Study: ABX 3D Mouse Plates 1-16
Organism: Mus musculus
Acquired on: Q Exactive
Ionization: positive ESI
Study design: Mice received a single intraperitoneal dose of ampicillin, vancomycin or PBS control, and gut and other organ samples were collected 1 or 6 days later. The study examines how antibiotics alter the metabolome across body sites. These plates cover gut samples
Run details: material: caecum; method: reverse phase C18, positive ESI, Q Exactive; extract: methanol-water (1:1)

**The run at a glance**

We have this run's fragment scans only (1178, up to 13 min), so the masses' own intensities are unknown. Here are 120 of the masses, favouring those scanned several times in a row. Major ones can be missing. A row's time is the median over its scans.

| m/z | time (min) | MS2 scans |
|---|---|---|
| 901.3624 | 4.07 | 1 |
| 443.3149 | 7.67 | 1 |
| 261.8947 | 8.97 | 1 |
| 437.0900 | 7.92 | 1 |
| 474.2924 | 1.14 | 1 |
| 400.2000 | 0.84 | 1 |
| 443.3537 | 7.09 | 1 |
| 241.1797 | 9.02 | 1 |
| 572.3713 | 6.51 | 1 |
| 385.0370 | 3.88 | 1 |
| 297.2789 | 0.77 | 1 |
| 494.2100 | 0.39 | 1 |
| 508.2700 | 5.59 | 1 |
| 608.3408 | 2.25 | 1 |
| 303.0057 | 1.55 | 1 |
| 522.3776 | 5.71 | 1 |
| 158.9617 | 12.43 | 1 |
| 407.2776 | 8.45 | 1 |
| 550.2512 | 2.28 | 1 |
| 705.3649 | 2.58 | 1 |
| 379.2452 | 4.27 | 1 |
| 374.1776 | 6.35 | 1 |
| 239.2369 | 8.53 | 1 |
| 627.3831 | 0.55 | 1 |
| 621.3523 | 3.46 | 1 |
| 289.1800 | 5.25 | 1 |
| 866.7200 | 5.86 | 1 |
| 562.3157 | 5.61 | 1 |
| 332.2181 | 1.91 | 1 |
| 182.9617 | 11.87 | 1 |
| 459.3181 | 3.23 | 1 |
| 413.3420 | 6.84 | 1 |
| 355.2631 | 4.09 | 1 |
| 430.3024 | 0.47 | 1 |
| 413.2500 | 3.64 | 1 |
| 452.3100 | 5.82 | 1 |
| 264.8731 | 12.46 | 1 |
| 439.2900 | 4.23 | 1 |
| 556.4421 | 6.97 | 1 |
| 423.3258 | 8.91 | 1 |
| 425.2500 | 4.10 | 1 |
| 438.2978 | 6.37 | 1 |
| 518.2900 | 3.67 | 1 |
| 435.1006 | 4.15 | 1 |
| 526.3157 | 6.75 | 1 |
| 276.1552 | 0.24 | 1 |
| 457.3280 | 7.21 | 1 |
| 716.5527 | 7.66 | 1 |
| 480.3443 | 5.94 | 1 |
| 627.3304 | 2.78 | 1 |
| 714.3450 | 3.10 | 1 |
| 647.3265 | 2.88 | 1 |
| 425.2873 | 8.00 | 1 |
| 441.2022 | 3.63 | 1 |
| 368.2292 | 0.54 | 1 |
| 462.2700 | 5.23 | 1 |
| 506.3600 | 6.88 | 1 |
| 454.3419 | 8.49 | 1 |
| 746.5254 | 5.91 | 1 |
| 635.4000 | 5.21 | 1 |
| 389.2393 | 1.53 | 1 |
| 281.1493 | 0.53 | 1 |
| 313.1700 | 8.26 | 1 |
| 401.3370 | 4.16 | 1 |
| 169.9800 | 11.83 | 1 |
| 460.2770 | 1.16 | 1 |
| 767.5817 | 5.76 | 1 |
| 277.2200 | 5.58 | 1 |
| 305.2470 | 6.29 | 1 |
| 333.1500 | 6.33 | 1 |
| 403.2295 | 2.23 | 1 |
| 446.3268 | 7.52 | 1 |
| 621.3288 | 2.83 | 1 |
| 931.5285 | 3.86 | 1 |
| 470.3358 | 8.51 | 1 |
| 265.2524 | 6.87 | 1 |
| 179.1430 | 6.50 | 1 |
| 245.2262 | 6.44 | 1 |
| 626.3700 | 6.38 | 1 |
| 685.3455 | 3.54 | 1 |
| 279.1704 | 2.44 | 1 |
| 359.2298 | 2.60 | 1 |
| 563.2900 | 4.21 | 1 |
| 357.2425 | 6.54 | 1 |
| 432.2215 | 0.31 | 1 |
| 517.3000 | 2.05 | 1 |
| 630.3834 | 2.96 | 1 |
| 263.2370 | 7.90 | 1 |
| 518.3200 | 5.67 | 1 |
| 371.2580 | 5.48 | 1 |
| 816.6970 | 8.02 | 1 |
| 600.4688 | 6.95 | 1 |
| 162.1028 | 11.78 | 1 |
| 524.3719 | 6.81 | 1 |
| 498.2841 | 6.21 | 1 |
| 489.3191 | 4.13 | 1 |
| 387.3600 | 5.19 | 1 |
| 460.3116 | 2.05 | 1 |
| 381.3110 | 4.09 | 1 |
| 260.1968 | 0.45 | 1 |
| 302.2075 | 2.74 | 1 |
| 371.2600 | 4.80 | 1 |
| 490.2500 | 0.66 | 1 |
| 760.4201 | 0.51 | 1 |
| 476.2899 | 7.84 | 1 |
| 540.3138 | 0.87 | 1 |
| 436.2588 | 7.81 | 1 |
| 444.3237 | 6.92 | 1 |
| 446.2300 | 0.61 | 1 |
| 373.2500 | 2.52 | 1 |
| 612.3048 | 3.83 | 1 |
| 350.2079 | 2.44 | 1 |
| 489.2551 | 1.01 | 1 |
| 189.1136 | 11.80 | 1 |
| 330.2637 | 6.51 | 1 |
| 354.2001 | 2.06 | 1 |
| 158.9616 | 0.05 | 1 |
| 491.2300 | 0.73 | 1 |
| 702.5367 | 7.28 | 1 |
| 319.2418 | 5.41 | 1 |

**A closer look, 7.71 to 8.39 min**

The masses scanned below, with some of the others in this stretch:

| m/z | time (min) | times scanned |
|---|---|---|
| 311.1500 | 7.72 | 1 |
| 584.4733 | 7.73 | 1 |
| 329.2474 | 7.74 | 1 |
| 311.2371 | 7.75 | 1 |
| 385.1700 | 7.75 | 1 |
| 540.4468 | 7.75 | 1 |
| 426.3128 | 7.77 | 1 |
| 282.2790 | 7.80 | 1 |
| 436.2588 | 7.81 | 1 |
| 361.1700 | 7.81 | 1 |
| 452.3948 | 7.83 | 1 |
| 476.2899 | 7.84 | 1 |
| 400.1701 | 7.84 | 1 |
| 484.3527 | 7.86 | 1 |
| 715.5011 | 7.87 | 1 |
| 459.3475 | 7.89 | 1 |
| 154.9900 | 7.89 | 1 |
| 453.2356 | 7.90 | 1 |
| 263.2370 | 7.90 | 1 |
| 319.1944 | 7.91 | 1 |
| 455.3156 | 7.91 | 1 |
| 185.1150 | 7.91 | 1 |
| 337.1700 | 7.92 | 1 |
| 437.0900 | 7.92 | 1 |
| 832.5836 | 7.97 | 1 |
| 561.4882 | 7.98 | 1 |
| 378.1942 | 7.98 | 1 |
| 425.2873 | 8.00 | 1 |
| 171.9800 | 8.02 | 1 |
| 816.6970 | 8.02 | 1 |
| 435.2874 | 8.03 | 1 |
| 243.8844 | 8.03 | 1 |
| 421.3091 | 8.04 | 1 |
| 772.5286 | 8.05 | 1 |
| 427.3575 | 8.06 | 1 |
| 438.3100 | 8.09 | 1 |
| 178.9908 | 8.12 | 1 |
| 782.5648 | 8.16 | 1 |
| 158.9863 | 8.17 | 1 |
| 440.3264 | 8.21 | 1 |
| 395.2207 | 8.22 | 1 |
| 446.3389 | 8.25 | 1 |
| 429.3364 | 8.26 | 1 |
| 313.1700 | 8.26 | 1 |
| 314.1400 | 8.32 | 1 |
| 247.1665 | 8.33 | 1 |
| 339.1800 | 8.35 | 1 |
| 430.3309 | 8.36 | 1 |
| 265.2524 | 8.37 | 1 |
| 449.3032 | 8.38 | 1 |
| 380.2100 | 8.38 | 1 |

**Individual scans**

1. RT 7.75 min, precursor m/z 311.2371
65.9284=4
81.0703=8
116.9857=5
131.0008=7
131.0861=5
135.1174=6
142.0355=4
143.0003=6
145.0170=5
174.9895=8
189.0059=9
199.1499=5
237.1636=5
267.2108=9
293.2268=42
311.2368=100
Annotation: Tentative composition C22H31O+. (p = 0.87).
Peaks: m/z 311.2368 precursor | m/z 293.2268 C22H29+ (H2O lost) | m/z 267.2108 C20H27+ (C2H4O lost) | m/z 237.1636 C18H21+ (C4H10O lost) | m/z 135.1174 C10H15+ | m/z 131.0861 C10H11+ | m/z 81.0703 C6H9+
Ranked candidates: CC12CCC(O)CC1CCC1C2CCC23CC=CC(=O)C2CCC13 as [M+H-H2O]+ 0.13 | CC12CCC(O)CC1CCC1C2CCC23C=CC(=O)CC2CCC13 as [M+H-H2O]+ 0.07 | C=CC(=O)C1(C)CCCC2(C)C3=CCC4CC3(CCC12)CC4=C as [M+H]+ 0.05 | other 0.75

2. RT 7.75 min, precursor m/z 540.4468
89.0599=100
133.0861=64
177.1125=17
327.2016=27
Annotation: [M+NH4]+ of C28H58O8; a weak lead is CCCCCCCCCCCCCCOCCOCCOCCOCCOCCOCCOCCO or something close to it. (p = 0.61).
Peaks: m/z 327.2016 C14H31O8+

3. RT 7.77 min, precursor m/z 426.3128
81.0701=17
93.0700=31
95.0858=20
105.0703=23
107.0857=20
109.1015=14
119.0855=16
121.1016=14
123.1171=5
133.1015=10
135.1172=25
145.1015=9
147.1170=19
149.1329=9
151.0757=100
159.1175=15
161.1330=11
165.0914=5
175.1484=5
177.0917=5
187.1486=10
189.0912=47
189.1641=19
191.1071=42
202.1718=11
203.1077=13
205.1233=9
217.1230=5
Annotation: By mass alone: 161.1330 C12H17+, 159.1175 C12H15+, 149.1329 C11H17+, 147.1170 C11H15+, 145.1015 C11H13+, 135.1172 C10H15+, 133.1015 C10H13+, 121.1016 C9H13+, 119.0855 C9H11+, 109.1015 C8H13+, 107.0857 C8H11+, 105.0703 C8H9+, 95.0858 C7H11+, 93.0700 C7H9+, 81.0701 C6H9+. Tentative formulas, best first: C24H45NO3P+ 0.19.

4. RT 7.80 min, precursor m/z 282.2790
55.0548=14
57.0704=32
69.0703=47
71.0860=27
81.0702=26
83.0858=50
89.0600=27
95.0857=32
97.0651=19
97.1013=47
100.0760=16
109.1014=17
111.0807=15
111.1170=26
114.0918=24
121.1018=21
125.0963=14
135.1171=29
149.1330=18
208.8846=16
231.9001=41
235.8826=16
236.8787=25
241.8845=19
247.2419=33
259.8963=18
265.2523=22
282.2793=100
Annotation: Tentatively the lipid FA 18:1 amide (C18H35NO, [M+H]+). (p = 0.50).
Peaks: m/z 282.2793 precursor | m/z 265.2523 C18H33O+ (NH3 lost) | m/z 247.2419 C18H31+ (H2O + NH3 lost) | m/z 149.1330 C11H17+ | m/z 135.1171 C10H15+ | m/z 125.0963 C8H13O+ | m/z 121.1018 C9H13+ | m/z 114.0918 C6H12NO+ | m/z 111.1170 C8H15+ | m/z 111.0807 C7H11O+ | m/z 109.1014 C8H13+ | m/z 100.0760 C5H10NO+ | m/z 97.1013 C7H13+ | m/z 97.0651 C6H9O+ | m/z 95.0857 C7H11+ | m/z 83.0858 C6H11+ | m/z 81.0702 C6H9+ | m/z 71.0860 C5H11+ | m/z 69.0703 C5H9+ | m/z 57.0704 C4H9+ | m/z 55.0548 C4H7+

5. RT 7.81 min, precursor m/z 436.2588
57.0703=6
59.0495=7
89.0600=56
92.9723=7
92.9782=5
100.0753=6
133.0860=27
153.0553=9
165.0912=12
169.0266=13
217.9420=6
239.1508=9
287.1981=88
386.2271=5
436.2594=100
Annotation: By mass alone: 153.0553 C8H9O3+, 133.0860 C6H13O3+, 89.0600 C4H9O2+, 59.0495 C3H7O+, 57.0703 C4H9+. Often a marker: 133.0860 (polyethylene glycol unit), 89.0600 (polyethylene glycol unit); isomers are possible.

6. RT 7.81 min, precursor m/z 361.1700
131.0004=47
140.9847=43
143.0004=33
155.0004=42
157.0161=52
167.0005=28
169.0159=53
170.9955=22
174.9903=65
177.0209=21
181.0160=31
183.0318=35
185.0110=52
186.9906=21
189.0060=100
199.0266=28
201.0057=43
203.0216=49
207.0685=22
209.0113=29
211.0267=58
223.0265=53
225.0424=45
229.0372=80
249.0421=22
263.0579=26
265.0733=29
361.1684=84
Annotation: Reads as nickel adduct ion (NiC17H35O2S+). (p = 0.69)

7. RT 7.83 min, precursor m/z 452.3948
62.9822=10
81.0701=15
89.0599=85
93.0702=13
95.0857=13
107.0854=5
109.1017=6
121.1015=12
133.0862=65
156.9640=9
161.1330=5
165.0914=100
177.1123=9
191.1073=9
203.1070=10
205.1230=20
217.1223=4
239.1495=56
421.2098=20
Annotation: Likely formula C24H50O6 ([M+NH4]+, ion C24H54NO6+). (p = 0.73).
Peaks: m/z 239.1495 C10H23O6+ | m/z 165.0914 C10H13O2+ | m/z 161.1330 C12H17+ | m/z 121.1015 C9H13+ | m/z 109.1017 C8H13+ | m/z 107.0854 C8H11+ | m/z 95.0857 C7H11+ | m/z 93.0702 C7H9+ | m/z 81.0701 C6H9+
Ranked candidates for C24H50O6 [M+NH4]+: CCCCCCCCCCCCCCOCCOCCOCCOCCOCCO 0.47 | other 0.53

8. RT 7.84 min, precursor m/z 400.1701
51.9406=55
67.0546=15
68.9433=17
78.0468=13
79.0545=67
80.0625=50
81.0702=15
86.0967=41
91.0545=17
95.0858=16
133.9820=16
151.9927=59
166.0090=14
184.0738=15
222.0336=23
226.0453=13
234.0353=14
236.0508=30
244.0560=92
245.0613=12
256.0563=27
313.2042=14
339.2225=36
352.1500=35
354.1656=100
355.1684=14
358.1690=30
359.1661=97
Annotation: Neutral losses: CH2O2 to 354.1656. By mass alone: 95.0858 C7H11+, 91.0545 C7H7+, 86.0967 C5H12N+, 81.0702 C6H9+, 79.0545 C6H7+, 67.0546 C5H7+. Often a marker: 91.0545 (benzyl or tropylium); isomers are possible. Tentative formulas, best first: C21H26N3O3S+ 0.22.

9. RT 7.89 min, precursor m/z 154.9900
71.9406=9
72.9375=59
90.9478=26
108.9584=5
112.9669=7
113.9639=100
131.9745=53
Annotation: Likely inorganic or metal-containing ion. (p = 0.80)

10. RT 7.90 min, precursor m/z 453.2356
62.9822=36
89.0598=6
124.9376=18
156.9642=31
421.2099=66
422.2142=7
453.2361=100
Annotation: Neutral losses: CH4O to 421.2099. By mass alone: 89.0598 C4H9O2+.

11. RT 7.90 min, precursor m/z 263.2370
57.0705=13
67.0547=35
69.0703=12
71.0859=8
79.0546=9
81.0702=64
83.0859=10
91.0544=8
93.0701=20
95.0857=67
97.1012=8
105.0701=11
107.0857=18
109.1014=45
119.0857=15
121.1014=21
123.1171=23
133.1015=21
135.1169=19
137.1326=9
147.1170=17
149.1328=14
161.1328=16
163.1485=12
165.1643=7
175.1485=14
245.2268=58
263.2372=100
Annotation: Ion formula C18H31O+; adduct and structure open. (p = 1.00).
Peaks: m/z 263.2372 precursor | m/z 245.2268 C18H29+ (H2O lost) | m/z 175.1485 C13H19+ (C5H12O lost) | m/z 165.1643 C12H21+ (C6H10O lost) | m/z 163.1485 C12H19+ | m/z 161.1328 C12H17+ | m/z 149.1328 C11H17+ | m/z 147.1170 C11H15+ | m/z 137.1326 C10H17+ | m/z 135.1169 C10H15+ | m/z 133.1015 C10H13+ | m/z 123.1171 C9H15+ | m/z 121.1014 C9H13+ | m/z 119.0857 C9H11+ | m/z 109.1014 C8H13+ | m/z 107.0857 C8H11+ | m/z 105.0701 C8H9+ | m/z 97.1012 C7H13+ | m/z 95.0857 C7H11+ | m/z 93.0701 C7H9+ | m/z 91.0544 C7H7+ | m/z 83.0859 C6H11+ | m/z 81.0702 C6H9+ | m/z 79.0546 C6H7+ | m/z 71.0859 C5H11+ | m/z 69.0703 C5H9+ | m/z 67.0547 C5H7+ | m/z 57.0705 C4H9+

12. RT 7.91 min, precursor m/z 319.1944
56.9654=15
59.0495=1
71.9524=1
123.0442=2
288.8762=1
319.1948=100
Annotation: Reads as calcium adduct ion (CaC18H31O2+). A better scan would help confirm this. (p = 0.74)

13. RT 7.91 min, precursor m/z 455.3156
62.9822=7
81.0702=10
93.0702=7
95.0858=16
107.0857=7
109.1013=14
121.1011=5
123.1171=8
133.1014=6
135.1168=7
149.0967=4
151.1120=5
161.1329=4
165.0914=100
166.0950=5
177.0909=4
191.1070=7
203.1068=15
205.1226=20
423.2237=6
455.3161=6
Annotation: [M+H]+ of C29H42O4; a weak lead is 13'-carboxy-alpha-tocotrienol, CC(=CCCC(C)=CCCC1(C)CCc2c(C)c(O)c(C)c(C)c2O1)CCC=C(C)C(=O)O or something close to it. (p = 0.52).
Peaks: m/z 455.3161 precursor | m/z 205.1226 C13H17O2+ | m/z 203.1068 C13H15O2+ | m/z 191.1070 C12H15O2+ | m/z 177.0909 C11H13O2+ | m/z 165.0914 C10H13O2+ | m/z 161.1329 C12H17+ | m/z 151.1120 C10H15O+ | m/z 149.0967 C10H13O+ | m/z 135.1168 C10H15+ | m/z 133.1014 C10H13+ | m/z 123.1171 C9H15+ | m/z 121.1011 C9H13+ | m/z 109.1013 C8H13+ | m/z 107.0857 C8H11+ | m/z 95.0858 C7H11+ | m/z 93.0702 C7H9+ | m/z 81.0702 C6H9+
Ranked candidates for C29H42O4 [M+H]+: 13'-carboxy-alpha-tocotrienol, CC(=CCCC(C)=CCCC1(C)CCc2c(C)c(O)c(C)c(C)c2O1)CCC=C(C)C(=O)O 0.36 | CC(=CCCC1(C)CCc2cc(O)c(C)c(C)c2O1)CCC=C(C)CC(C)C=C(C)C(=O)O 0.07 | other 0.57

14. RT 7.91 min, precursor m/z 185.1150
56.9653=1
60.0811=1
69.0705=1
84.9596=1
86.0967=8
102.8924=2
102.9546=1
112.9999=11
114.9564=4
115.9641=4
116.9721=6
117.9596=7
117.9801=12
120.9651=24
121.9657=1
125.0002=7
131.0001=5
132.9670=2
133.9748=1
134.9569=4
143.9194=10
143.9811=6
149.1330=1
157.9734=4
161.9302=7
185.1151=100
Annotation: Likely inorganic or metal-containing ion. (p = 0.80)

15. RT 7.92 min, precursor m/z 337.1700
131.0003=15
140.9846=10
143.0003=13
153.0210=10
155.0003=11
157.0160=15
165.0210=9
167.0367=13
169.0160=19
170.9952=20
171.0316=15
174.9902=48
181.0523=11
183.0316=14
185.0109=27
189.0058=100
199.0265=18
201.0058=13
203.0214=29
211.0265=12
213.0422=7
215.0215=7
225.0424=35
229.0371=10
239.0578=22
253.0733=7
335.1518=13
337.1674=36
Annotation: Reads as nickel adduct ion (NiC15H35O2S+). (p = 0.66)

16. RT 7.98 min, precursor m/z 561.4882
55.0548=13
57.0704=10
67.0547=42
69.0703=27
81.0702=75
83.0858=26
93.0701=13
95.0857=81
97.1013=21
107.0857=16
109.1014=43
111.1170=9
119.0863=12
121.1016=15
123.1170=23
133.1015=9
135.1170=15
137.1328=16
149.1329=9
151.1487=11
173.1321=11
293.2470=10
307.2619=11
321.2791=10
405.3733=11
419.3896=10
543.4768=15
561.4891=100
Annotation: Ion formula C36H65O4+; adduct and structure open. (p = 1.00).
Peaks: m/z 561.4891 precursor | m/z 543.4768 C36H63O3+ (H2O lost) | m/z 419.3896 C28H51O2+ | m/z 405.3733 C27H49O2+ | m/z 321.2791 C21H37O2+ | m/z 293.2470 C19H33O2+ | m/z 173.1321 C13H17+ | m/z 151.1487 C11H19+ | m/z 149.1329 C11H17+ | m/z 137.1328 C10H17+ | m/z 135.1170 C10H15+ | m/z 133.1015 C10H13+ | m/z 123.1170 C9H15+ | m/z 121.1016 C9H13+ | m/z 119.0863 C9H11+ | m/z 111.1170 C8H15+ | m/z 109.1014 C8H13+ | m/z 107.0857 C8H11+ | m/z 97.1013 C7H13+ | m/z 95.0857 C7H11+ | m/z 93.0701 C7H9+ | m/z 83.0858 C6H11+ | m/z 81.0702 C6H9+ | m/z 69.0703 C5H9+ | m/z 67.0547 C5H7+ | m/z 57.0704 C4H9+ | m/z 55.0548 C4H7+

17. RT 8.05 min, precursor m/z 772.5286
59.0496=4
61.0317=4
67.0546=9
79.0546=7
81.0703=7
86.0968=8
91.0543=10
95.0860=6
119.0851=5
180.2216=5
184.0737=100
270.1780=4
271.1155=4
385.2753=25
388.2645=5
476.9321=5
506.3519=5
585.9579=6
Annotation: By mass alone: 95.0860 C7H11+, 91.0543 C7H7+, 86.0968 C5H12N+, 81.0703 C6H9+, 79.0546 C6H7+, 67.0546 C5H7+.

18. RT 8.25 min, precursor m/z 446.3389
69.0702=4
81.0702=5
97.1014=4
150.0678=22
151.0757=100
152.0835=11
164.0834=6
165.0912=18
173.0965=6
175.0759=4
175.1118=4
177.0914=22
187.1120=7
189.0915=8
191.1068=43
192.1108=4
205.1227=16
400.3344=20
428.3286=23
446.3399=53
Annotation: Neutral losses: H2O to 428.3286, CH2O2 to 400.3344. Tentative formulas, best first: C24H49NO4P+ 0.50; C26H44N3O3+ 0.49.

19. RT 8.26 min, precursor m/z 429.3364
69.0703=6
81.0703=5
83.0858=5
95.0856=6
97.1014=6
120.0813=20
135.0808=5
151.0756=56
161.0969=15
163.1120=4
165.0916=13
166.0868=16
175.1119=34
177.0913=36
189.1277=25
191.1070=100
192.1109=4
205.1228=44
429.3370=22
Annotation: Tentative formulas, best first: C28H45O3+ 0.81. If C28H45O3+: assigned product ions: 205.1228 C13H17O2+, 191.1070 C12H15O2+, 189.1277 C13H17O+, 177.0913 C11H13O2+, 175.1119 C12H15O+, 165.0916 C10H13O2+, 163.1120 C11H15O+, 161.0969 C11H13O+, 151.0756 C9H11O2+, 135.0808 C9H11O+, 97.1014 C7H13+, 95.0856 C7H11+, 83.0858 C6H11+, 81.0703 C6H9+, 69.0703 C5H9+.

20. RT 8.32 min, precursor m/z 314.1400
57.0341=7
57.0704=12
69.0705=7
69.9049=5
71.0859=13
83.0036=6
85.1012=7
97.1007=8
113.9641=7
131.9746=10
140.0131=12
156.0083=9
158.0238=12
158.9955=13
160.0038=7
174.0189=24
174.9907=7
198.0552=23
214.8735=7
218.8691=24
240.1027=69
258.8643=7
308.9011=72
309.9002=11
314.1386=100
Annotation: By mass alone: 97.1007 C7H13+, 85.1012 C6H13+, 71.0859 C5H11+, 69.0705 C5H9+, 57.0704 C4H9+, 57.0341 C3H5O+.

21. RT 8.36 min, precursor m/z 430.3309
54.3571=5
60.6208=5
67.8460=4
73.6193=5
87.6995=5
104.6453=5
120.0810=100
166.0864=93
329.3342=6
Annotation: Ion formula C27H44NO3+; adduct and structure open. (p = 0.94).
Peaks: m/z 166.0864 C9H12NO2+ | m/z 120.0810 C8H10N+

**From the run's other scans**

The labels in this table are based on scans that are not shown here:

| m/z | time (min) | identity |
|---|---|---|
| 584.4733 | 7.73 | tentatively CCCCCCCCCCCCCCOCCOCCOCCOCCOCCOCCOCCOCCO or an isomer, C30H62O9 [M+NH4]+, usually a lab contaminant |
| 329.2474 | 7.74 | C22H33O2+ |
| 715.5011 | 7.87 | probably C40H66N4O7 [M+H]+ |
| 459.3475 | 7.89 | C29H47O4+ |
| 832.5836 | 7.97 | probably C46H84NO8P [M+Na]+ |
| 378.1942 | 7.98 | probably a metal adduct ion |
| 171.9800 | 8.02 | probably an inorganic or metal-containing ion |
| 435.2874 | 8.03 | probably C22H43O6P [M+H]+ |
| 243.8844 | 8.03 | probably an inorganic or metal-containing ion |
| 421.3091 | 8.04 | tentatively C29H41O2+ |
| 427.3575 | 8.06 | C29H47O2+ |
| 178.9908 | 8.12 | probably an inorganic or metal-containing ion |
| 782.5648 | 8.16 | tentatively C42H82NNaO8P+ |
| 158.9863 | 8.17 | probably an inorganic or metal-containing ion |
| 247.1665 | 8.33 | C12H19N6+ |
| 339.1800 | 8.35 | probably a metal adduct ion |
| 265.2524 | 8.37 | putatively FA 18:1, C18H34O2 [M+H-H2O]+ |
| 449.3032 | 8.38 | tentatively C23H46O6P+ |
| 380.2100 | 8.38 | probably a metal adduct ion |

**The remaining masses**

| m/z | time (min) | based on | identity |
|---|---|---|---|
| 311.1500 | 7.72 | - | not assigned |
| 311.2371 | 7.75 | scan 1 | tentatively C22H31O+ |
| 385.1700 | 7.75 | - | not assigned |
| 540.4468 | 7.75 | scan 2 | tentatively CCCCCCCCCCCCCCOCCOCCOCCOCCOCCOCCOCCO or an isomer, C28H58O8 [M+NH4]+, usually a lab contaminant |
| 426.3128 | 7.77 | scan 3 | not assigned |
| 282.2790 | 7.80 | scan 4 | tentatively FA 18:1 amide, C18H35NO [M+H]+, usually a lab contaminant |
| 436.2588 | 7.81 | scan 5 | not assigned |
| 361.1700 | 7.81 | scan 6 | probably a nickel adduct ion |
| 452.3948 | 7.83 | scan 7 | probably C24H50O6 [M+NH4]+, in a PEG-type series, so probably a contaminant |
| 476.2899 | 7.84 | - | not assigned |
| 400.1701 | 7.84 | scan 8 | not assigned |
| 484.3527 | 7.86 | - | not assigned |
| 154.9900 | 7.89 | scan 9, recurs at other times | probably an inorganic or metal-containing ion (perhaps background, or a peak's tail) |
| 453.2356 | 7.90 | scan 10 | not assigned |
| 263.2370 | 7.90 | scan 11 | C18H31O+ |
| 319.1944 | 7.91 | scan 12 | probably a calcium adduct ion |
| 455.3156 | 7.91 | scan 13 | tentatively 13'-carboxy-alpha-tocotrienol or an isomer, C29H42O4 [M+H]+ |
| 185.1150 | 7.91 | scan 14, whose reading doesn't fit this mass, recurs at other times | not assigned (perhaps background, or a peak's tail) |
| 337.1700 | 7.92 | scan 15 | probably a nickel adduct ion |
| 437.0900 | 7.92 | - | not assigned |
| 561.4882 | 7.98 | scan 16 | C36H65O4+ |
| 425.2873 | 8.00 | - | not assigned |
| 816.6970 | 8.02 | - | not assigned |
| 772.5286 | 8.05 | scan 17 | not assigned |
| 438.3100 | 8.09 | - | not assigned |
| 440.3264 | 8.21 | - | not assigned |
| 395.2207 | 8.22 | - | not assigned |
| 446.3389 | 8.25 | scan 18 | not assigned |
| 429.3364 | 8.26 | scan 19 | not assigned |
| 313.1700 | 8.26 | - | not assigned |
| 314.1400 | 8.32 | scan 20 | not assigned |
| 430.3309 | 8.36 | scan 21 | C27H44NO3+ |